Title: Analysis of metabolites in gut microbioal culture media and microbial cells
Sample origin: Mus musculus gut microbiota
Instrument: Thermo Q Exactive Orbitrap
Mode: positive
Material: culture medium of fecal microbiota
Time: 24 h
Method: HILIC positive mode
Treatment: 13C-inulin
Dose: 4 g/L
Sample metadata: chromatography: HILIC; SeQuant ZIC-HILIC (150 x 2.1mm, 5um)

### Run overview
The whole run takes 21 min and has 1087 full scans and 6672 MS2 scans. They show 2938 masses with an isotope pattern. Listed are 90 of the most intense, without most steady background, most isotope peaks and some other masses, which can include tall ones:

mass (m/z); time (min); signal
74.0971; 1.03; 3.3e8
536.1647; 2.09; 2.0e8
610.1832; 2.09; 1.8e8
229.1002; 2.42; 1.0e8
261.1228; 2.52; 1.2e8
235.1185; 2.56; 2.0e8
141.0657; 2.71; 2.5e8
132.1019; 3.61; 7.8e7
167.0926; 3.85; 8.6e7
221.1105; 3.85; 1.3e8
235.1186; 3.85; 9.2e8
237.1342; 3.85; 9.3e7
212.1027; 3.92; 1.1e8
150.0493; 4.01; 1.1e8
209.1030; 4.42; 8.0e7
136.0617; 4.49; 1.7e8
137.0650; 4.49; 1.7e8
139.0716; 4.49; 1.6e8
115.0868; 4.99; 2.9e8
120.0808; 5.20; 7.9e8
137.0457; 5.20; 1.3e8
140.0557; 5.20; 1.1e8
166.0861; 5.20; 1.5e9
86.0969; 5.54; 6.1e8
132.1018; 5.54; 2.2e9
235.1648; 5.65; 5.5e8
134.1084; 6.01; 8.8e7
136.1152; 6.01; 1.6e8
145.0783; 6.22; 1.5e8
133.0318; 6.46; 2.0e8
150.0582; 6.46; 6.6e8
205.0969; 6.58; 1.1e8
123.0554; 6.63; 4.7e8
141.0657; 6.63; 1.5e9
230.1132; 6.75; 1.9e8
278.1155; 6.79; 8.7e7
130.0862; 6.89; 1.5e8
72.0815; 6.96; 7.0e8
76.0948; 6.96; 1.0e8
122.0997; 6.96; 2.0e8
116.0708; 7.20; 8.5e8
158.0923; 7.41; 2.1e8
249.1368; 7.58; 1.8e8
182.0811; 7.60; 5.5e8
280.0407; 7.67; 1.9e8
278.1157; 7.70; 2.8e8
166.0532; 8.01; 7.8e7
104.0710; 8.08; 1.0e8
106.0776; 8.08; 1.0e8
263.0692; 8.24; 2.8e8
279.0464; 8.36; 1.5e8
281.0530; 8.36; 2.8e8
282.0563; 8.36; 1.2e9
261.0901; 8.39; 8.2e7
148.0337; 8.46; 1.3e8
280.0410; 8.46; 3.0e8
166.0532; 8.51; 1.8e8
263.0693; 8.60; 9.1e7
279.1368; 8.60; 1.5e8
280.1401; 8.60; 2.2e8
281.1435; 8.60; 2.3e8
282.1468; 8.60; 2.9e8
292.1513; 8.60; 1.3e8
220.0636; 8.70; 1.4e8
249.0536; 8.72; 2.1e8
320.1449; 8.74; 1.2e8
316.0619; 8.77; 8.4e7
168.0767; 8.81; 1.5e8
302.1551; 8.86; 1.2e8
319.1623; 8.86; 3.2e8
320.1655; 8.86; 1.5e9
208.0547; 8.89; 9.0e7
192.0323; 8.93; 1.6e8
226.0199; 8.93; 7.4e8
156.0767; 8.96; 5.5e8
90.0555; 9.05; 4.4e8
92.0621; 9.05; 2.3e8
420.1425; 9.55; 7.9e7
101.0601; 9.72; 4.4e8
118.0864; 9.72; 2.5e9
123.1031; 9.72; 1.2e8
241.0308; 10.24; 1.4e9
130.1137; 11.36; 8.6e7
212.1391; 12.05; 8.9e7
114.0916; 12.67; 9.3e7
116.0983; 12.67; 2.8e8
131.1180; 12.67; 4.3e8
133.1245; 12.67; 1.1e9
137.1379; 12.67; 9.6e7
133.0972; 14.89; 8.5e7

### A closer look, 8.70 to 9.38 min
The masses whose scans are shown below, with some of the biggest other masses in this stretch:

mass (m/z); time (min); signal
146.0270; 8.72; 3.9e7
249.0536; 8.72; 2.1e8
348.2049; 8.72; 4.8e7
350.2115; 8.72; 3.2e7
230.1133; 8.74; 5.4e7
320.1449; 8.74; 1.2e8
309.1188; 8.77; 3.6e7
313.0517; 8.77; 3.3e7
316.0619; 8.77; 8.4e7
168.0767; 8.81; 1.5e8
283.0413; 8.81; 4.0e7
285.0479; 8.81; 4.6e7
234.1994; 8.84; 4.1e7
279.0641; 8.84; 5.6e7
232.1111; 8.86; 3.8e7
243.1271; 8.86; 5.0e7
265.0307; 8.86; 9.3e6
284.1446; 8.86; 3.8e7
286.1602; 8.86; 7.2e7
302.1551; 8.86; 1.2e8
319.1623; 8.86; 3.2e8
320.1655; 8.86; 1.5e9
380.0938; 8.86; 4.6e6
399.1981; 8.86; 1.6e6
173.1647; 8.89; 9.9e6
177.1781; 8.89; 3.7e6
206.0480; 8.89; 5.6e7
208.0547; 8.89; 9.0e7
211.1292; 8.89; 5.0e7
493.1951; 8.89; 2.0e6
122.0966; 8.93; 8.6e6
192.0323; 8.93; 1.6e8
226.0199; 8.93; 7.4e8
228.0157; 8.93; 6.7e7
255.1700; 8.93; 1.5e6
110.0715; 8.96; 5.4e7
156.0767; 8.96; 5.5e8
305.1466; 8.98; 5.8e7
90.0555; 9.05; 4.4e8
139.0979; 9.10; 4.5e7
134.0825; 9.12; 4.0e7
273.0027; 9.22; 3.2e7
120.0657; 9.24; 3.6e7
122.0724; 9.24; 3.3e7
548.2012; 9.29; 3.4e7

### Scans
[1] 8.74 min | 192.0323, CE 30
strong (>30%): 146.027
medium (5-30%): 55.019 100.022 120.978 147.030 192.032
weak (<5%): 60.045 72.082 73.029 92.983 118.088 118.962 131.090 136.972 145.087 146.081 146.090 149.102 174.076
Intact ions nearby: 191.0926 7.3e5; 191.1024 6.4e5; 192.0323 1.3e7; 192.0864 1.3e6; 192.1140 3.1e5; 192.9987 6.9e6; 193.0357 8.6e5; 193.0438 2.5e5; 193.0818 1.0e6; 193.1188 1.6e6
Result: Ion C6H10NO4S+, likely [M+H]+ of C6H9NO4S; structure open. Class: Carboxylic acids and derivatives.
Possible structures for C6H9NO4S [M+H]+ (probability): 0.22 thiomorpholine-2,5-dicarboxylic acid, O=C(O)C1CSC(C(=O)O)CN1; 0.22 2-methyl-1,3-thiazolidine-2,4-dicarboxylic acid, CC1(C(=O)O)NC(C(=O)O)CS1; 0.06 thiomorpholine-3,5-dicarboxylic acid, O=C(O)C1CSCC(C(=O)O)N1; 0.04 2-(carboxymethyl)-1,3-thiazolidine-4-carboxylic acid, O=C(O)CC1NC(C(=O)O)CS1; 0.46 not listed
Assigned peaks: 192.032: C6H10NO4S+ (precursor); 146.027: C5H8NO2S+; 100.022: C4H6NS+; 73.029: C3H5O2+; 72.082: C4H10N+; 55.019: C3H3O+

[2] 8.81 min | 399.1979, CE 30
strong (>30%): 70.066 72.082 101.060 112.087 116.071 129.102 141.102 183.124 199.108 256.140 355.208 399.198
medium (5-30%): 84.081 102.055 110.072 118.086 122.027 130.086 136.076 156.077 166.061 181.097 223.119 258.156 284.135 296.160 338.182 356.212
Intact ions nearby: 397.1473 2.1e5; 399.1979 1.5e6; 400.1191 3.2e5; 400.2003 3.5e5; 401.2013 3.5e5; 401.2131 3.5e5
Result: Ion formula probably C16H27N6O6+. Another ion of the same compound would help confirm this.
Assigned peaks: 399.198: C16H27N6O6+ (precursor); 355.208: C15H27N6O4+; 338.182: C15H24N5O4+; 296.160: C14H22N3O4+; 284.135: C11H18N5O4+; 258.156: C10H20N5O3+; 256.140: C10H18N5O3+; 199.108: C9H15N2O3+; 183.124: C8H15N4O+; 181.097: C9H13N2O2+; 166.061: C7H8N3O2+; 156.077: C6H10N3O2+; 141.102: C7H13N2O+; 136.076: C8H10NO+; 130.086: C6H12NO2+; 129.102: C6H13N2O+; 118.086: C5H12NO2+; 116.071: C5H10NO2+; 112.087: C5H10N3+; 110.072: C5H8N3+; 102.055: C4H8NO2+; 101.060: C5H9O2+; 84.081: C5H10N+; 72.082: C4H10N+; 70.066: C4H8N+

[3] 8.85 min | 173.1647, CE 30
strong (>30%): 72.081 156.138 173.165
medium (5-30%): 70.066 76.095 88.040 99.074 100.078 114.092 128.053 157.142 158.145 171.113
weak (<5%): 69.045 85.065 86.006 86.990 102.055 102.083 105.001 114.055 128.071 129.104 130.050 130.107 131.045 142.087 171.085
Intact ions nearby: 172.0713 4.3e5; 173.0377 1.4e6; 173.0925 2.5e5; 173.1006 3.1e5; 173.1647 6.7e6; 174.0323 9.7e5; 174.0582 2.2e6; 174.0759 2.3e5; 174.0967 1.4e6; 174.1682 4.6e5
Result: Ion C9H21N2O+, likely [M+H]+ of C9H20N2O; structure open.
Assigned peaks: 173.165: C9H21N2O+ (precursor); 156.138: C9H18NO+; 114.092: C6H12NO+; 85.065: C5H9O+; 72.081: C4H10N+; 70.066: C4H8N+

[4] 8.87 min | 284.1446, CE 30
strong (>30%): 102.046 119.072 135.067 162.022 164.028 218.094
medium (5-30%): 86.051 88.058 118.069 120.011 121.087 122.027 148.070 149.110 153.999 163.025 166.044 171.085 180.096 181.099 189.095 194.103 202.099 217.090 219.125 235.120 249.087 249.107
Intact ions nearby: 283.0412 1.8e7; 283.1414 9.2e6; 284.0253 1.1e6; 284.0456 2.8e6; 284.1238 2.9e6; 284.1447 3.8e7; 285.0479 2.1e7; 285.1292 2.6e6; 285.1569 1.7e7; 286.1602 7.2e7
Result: Mass differences fit H2O + NH3 to 249.107.

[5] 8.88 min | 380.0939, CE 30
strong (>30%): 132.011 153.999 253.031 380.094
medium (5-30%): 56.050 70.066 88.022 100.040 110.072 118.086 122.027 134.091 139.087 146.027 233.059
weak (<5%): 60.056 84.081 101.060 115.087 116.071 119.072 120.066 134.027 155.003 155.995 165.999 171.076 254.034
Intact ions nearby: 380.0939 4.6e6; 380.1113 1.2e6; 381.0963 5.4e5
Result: Small ions: 118.086 C5H12NO2+, 100.040 C4H6NO2+, 70.066 C4H8N+, 56.050 C3H6N+. Candidate ion formulas, none certain: C13H22N3O6S2+, score 0.20.

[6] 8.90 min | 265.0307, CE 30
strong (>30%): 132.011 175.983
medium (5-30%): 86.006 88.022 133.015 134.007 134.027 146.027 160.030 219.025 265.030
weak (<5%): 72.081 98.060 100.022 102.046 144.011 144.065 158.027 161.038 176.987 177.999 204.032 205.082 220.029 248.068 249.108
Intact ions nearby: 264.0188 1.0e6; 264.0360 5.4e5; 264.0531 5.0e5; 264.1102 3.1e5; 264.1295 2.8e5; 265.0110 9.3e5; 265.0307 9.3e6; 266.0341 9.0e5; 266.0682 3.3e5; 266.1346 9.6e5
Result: Ion C8H13N2O4S2+, likely [M+H]+ of C8H12N2O4S2; structure open. Class: Carboxylic acids and derivatives.
Possible structures for C8H12N2O4S2 [M+H]+ (probability): 0.10 O=C(O)C1CSC(C2NC(C(=O)O)CS2)N1 (in silico); 0.90 not listed
Assigned peaks: 265.030: C8H13N2O4S2+ (precursor); 219.025: C7H11N2O2S2+; 204.032: C7H10NO4S+; 175.983: C5H6NO2S2+; 161.038: C5H9N2O2S+; 146.027: C5H8NO2S+; 134.027: C4H8NO2S+; 134.007: C7H4NS+; 132.011: C4H6NO2S+; 88.022: C3H6NS+; 86.006: C3H4NS+

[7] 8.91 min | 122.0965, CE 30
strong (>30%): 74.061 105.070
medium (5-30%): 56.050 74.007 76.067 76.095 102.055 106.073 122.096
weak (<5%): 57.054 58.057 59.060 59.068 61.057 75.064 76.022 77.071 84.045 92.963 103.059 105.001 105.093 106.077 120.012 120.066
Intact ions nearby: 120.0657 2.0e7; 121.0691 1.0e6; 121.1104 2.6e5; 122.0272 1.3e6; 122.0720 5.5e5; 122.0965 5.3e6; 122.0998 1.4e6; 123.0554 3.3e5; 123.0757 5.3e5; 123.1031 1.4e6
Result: Ion C8H12N+, likely [M+H]+ of C8H11N; structure open.
Possible structures for C8H11N [M+H]+ (probability): 0.14 Phenethylamine, NCCc1ccccc1; 0.86 not listed
Assigned peaks: 122.096: C8H12N+ (precursor); 105.070: C8H9+; 56.050: C3H6N+

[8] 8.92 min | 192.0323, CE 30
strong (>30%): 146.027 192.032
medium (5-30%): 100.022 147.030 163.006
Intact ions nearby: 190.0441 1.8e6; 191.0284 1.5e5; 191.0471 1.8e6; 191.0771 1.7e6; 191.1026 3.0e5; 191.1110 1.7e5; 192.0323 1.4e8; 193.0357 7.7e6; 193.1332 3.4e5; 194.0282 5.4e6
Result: Composition C6H10NO4S+; not identified further. Class: Carboxylic acids and derivatives.
Assigned peaks: 192.032: C6H10NO4S+ (precursor); 163.006: C5H7O4S+; 146.027: C5H8NO2S+; 100.022: C4H6NS+

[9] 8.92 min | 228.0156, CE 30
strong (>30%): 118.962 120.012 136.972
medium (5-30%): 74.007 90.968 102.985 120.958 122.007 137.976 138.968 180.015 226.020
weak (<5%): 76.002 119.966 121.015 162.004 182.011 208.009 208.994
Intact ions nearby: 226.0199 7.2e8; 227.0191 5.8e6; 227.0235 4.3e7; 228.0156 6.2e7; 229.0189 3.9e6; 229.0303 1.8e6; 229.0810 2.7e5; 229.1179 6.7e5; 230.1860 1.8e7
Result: Ion C6H12NO4S2+, likely [M+H]+ of C6H11NO4S2; structure open. Class: Carboxylic acids and derivatives. The selected precursor is its M+2 isotope peak.

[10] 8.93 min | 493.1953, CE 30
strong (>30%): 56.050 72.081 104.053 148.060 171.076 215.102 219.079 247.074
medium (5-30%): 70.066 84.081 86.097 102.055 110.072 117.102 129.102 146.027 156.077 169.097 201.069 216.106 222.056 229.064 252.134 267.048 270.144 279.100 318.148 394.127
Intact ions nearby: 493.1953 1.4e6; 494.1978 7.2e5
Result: Small ions: 171.076 C7H11N2O3+, 156.077 C6H10N3O2+, 117.102 C5H13N2O+, 102.055 C4H8NO2+, 86.097 C5H12N+, 84.081 C5H10N+, 72.081 C4H10N+, 70.066 C4H8N+, 56.050 C3H6N+. Often a marker: 84.081 (lysine or pipecolate immonium); isomers are possible.

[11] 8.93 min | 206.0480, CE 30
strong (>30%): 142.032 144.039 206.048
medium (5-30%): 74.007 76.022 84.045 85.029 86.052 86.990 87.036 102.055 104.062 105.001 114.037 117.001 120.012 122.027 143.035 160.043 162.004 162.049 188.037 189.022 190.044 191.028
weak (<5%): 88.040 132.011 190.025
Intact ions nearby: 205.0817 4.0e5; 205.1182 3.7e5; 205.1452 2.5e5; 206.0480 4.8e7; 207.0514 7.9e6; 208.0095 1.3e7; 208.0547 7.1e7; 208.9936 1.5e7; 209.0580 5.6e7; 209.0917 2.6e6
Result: Composition C7H12NO4S+; not identified further. Class: Carboxylic acids and derivatives.
Possible structures for C7H11NO4S [M+H]+ (probability): 0.07 4-[[(1R)-1-carboxy-2-sulfanylethyl]amino]but-2-enoic acid, O=C(O)C=CCNC(CS)C(=O)O; 0.05 4-[(2R)-2-amino-2-carboxyethyl]sulfanylbut-2-enoic acid, NC(CSCC=CC(=O)O)C(=O)O; 0.88 not listed
Assigned peaks: 206.048: C7H12NO4S+ (precursor); 189.022: C7H9O4S+; 188.037: C7H10NO3S+; 160.043: C6H10NO2S+; 142.032: C6H8NOS+; 132.011: C4H6NO2S+; 122.027: C3H8NO2S+; 120.012: C3H6NO2S+; 117.001: C4H5O2S+; 114.037: C5H8NS+; 105.001: C3H5O2S+; 102.055: C4H8NO2+; 86.990: C3H3OS+; 85.029: C4H5O2+; 84.045: C4H6NO+; 76.022: C2H6NS+; 74.007: C2H4NS+

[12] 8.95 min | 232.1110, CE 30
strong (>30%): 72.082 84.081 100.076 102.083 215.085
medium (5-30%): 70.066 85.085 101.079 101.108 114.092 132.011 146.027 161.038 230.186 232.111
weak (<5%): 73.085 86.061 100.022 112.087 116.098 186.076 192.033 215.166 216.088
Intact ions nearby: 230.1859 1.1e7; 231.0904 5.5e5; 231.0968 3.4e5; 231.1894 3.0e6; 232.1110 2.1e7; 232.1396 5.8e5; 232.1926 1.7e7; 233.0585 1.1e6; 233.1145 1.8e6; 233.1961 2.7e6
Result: Ion C9H18N3O2S+, likely [M+H]+ of C9H17N3O2S; structure open.
Assigned peaks: 232.111: C9H18N3O2S+ (precursor); 215.085: C9H15N2O2S+; 161.038: C5H9N2O2S+; 146.027: C5H8NO2S+; 132.011: C4H6NO2S+; 114.092: C6H12NO+; 101.108: C5H13N2+; 100.076: C5H10NO+; 100.022: C4H6NS+; 84.081: C5H10N+; 72.082: C4H10N+; 70.066: C4H8N+

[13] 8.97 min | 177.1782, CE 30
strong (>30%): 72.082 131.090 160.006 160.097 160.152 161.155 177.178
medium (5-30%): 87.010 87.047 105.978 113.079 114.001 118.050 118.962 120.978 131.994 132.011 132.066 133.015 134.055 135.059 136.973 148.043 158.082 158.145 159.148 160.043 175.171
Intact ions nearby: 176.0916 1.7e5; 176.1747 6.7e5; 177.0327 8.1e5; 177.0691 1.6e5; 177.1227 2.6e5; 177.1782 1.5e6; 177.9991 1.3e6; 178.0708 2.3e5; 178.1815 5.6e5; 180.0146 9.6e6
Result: Mass differences fit NH3 to 160.152.

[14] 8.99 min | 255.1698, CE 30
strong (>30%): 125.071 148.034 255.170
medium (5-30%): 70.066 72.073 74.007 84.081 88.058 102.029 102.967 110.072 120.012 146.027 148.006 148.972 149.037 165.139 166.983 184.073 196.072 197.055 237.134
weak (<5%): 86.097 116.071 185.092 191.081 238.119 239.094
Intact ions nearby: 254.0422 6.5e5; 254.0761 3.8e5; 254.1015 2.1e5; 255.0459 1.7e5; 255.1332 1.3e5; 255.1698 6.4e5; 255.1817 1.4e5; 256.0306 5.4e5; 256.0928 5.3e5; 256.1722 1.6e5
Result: Small ions: 165.139 C10H17N2+, 116.071 C5H10NO2+, 86.097 C5H12N+, 84.081 C5H10N+, 70.066 C4H8N+. Often a marker: 84.081 (lysine or pipecolate immonium), 70.066 (proline immonium); isomers are possible.

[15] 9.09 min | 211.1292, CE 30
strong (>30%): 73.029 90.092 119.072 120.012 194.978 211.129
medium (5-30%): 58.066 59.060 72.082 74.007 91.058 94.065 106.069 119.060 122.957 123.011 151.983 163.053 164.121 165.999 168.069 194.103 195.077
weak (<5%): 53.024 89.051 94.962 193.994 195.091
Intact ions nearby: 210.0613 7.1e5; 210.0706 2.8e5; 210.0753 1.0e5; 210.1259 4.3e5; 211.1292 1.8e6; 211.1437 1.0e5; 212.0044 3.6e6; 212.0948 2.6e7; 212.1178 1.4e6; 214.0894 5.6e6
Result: Small ions: 90.092 C4H12NO+, 72.082 C4H10N+, 59.060 C2H7N2+, 58.066 C3H8N+.

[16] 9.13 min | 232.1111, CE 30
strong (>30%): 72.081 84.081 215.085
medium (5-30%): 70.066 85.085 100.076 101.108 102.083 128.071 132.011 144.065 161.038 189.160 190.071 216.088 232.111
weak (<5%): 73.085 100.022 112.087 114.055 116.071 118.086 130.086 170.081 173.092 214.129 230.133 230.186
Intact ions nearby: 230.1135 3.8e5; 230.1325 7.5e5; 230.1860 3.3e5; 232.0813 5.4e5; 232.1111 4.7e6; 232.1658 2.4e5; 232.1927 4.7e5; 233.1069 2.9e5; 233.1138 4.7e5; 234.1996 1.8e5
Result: Ion C9H18N3O2S+, likely [M+H]+ of C9H17N3O2S; structure open.
Assigned peaks: 232.111: C9H18N3O2S+ (precursor); 215.085: C9H15N2O2S+; 161.038: C5H9N2O2S+; 132.011: C4H6NO2S+; 128.071: C6H10NO2+; 116.071: C5H10NO2+; 112.087: C5H10N3+; 101.108: C5H13N2+; 100.076: C5H10NO+; 84.081: C5H10N+; 72.081: C4H10N+; 70.066: C4H8N+

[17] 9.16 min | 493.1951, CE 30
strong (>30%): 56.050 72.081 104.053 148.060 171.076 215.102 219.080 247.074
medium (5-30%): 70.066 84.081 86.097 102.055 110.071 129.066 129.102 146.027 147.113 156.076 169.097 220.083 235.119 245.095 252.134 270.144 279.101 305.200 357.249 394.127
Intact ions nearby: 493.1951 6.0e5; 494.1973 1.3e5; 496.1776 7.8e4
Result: Ion C19H33N4O9S+, likely [M+H]+ of C19H32N4O9S; structure open. Class: Polypeptides.
Possible structures for C19H32N4O9S [M+H]+ (probability): 0.16 CSCCC(NC(=O)C(CC(=O)O)NC(=O)C(N)C(C)C)C(=O)NC(CCC(=O)O)C(=O)O (in silico); 0.84 not listed
Assigned peaks: 394.127: C14H24N3O8S+; 357.249: C17H33N4O4+; 305.200: C13H29N4O2S+; 270.144: C12H20N3O4+; 252.134: C12H18N3O3+; 219.080: C8H15N2O3S+; 215.102: C9H15N2O4+; 171.076: C7H11N2O3+; 169.097: C8H13N2O2+; 156.076: C6H10N3O2+; 148.060: C5H10NO4+; 147.113: C6H15N2O2+; 146.027: C5H8NO2S+; 129.102: C6H13N2O+; 129.066: C5H9N2O2+; 110.071: C5H8N3+; 104.053: C4H10NS+; 102.055: C4H8NO2+; 86.097: C5H12N+; 84.081: C5H10N+; 72.081: C4H10N+; 70.066: C4H8N+; 56.050: C3H6N+

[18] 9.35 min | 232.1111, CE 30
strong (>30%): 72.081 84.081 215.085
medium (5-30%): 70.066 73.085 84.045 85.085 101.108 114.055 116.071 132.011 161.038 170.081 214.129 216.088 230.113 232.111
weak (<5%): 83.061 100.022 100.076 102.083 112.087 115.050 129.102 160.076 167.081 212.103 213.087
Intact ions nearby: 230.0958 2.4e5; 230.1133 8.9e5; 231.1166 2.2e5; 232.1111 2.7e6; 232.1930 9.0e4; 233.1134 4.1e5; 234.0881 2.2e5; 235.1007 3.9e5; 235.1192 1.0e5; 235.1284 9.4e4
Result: Ion C9H18N3O2S+, likely [M+H]+ of C9H17N3O2S; structure open.
Assigned peaks: 232.111: C9H18N3O2S+ (precursor); 215.085: C9H15N2O2S+; 161.038: C5H9N2O2S+; 132.011: C4H6NO2S+; 116.071: C5H10NO2+; 114.055: C5H8NO2+; 101.108: C5H13N2+; 84.081: C5H10N+; 84.045: C4H6NO+; 72.081: C4H10N+; 70.066: C4H8N+

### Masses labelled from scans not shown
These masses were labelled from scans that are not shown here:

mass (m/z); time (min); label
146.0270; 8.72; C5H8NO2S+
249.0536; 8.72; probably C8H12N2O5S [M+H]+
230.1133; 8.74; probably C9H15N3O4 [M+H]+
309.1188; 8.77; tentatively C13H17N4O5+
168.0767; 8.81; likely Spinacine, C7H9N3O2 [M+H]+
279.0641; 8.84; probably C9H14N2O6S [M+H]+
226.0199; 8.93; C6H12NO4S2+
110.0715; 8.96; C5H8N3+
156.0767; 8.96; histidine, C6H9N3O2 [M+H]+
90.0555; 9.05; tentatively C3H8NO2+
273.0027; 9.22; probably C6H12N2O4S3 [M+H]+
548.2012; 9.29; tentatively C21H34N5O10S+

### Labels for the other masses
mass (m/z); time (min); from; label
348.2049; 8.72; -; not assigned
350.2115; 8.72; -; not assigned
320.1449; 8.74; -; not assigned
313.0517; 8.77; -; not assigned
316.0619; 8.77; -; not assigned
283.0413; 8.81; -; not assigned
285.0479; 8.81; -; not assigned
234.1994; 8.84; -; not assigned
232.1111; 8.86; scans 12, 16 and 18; probably C9H17N3O2S [M+H]+
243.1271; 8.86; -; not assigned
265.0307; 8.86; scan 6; probably C8H12N2O4S2 [M+H]+
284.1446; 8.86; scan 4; not assigned
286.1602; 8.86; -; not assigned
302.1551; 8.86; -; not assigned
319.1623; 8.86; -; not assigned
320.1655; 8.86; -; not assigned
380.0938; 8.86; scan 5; not assigned
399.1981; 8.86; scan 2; tentatively C16H27N6O6+
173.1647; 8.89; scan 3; probably C9H20N2O [M+H]+
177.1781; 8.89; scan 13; not assigned
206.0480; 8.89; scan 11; C7H12NO4S+
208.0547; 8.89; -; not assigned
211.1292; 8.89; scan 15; not assigned
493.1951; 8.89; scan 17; probably C19H32N4O9S [M+H]+
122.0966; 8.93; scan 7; probably C8H11N [M+H]+
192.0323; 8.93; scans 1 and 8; probably C6H9NO4S [M+H]+
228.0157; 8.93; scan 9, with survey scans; probably an isotope peak of 226.0199
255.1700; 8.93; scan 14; not assigned
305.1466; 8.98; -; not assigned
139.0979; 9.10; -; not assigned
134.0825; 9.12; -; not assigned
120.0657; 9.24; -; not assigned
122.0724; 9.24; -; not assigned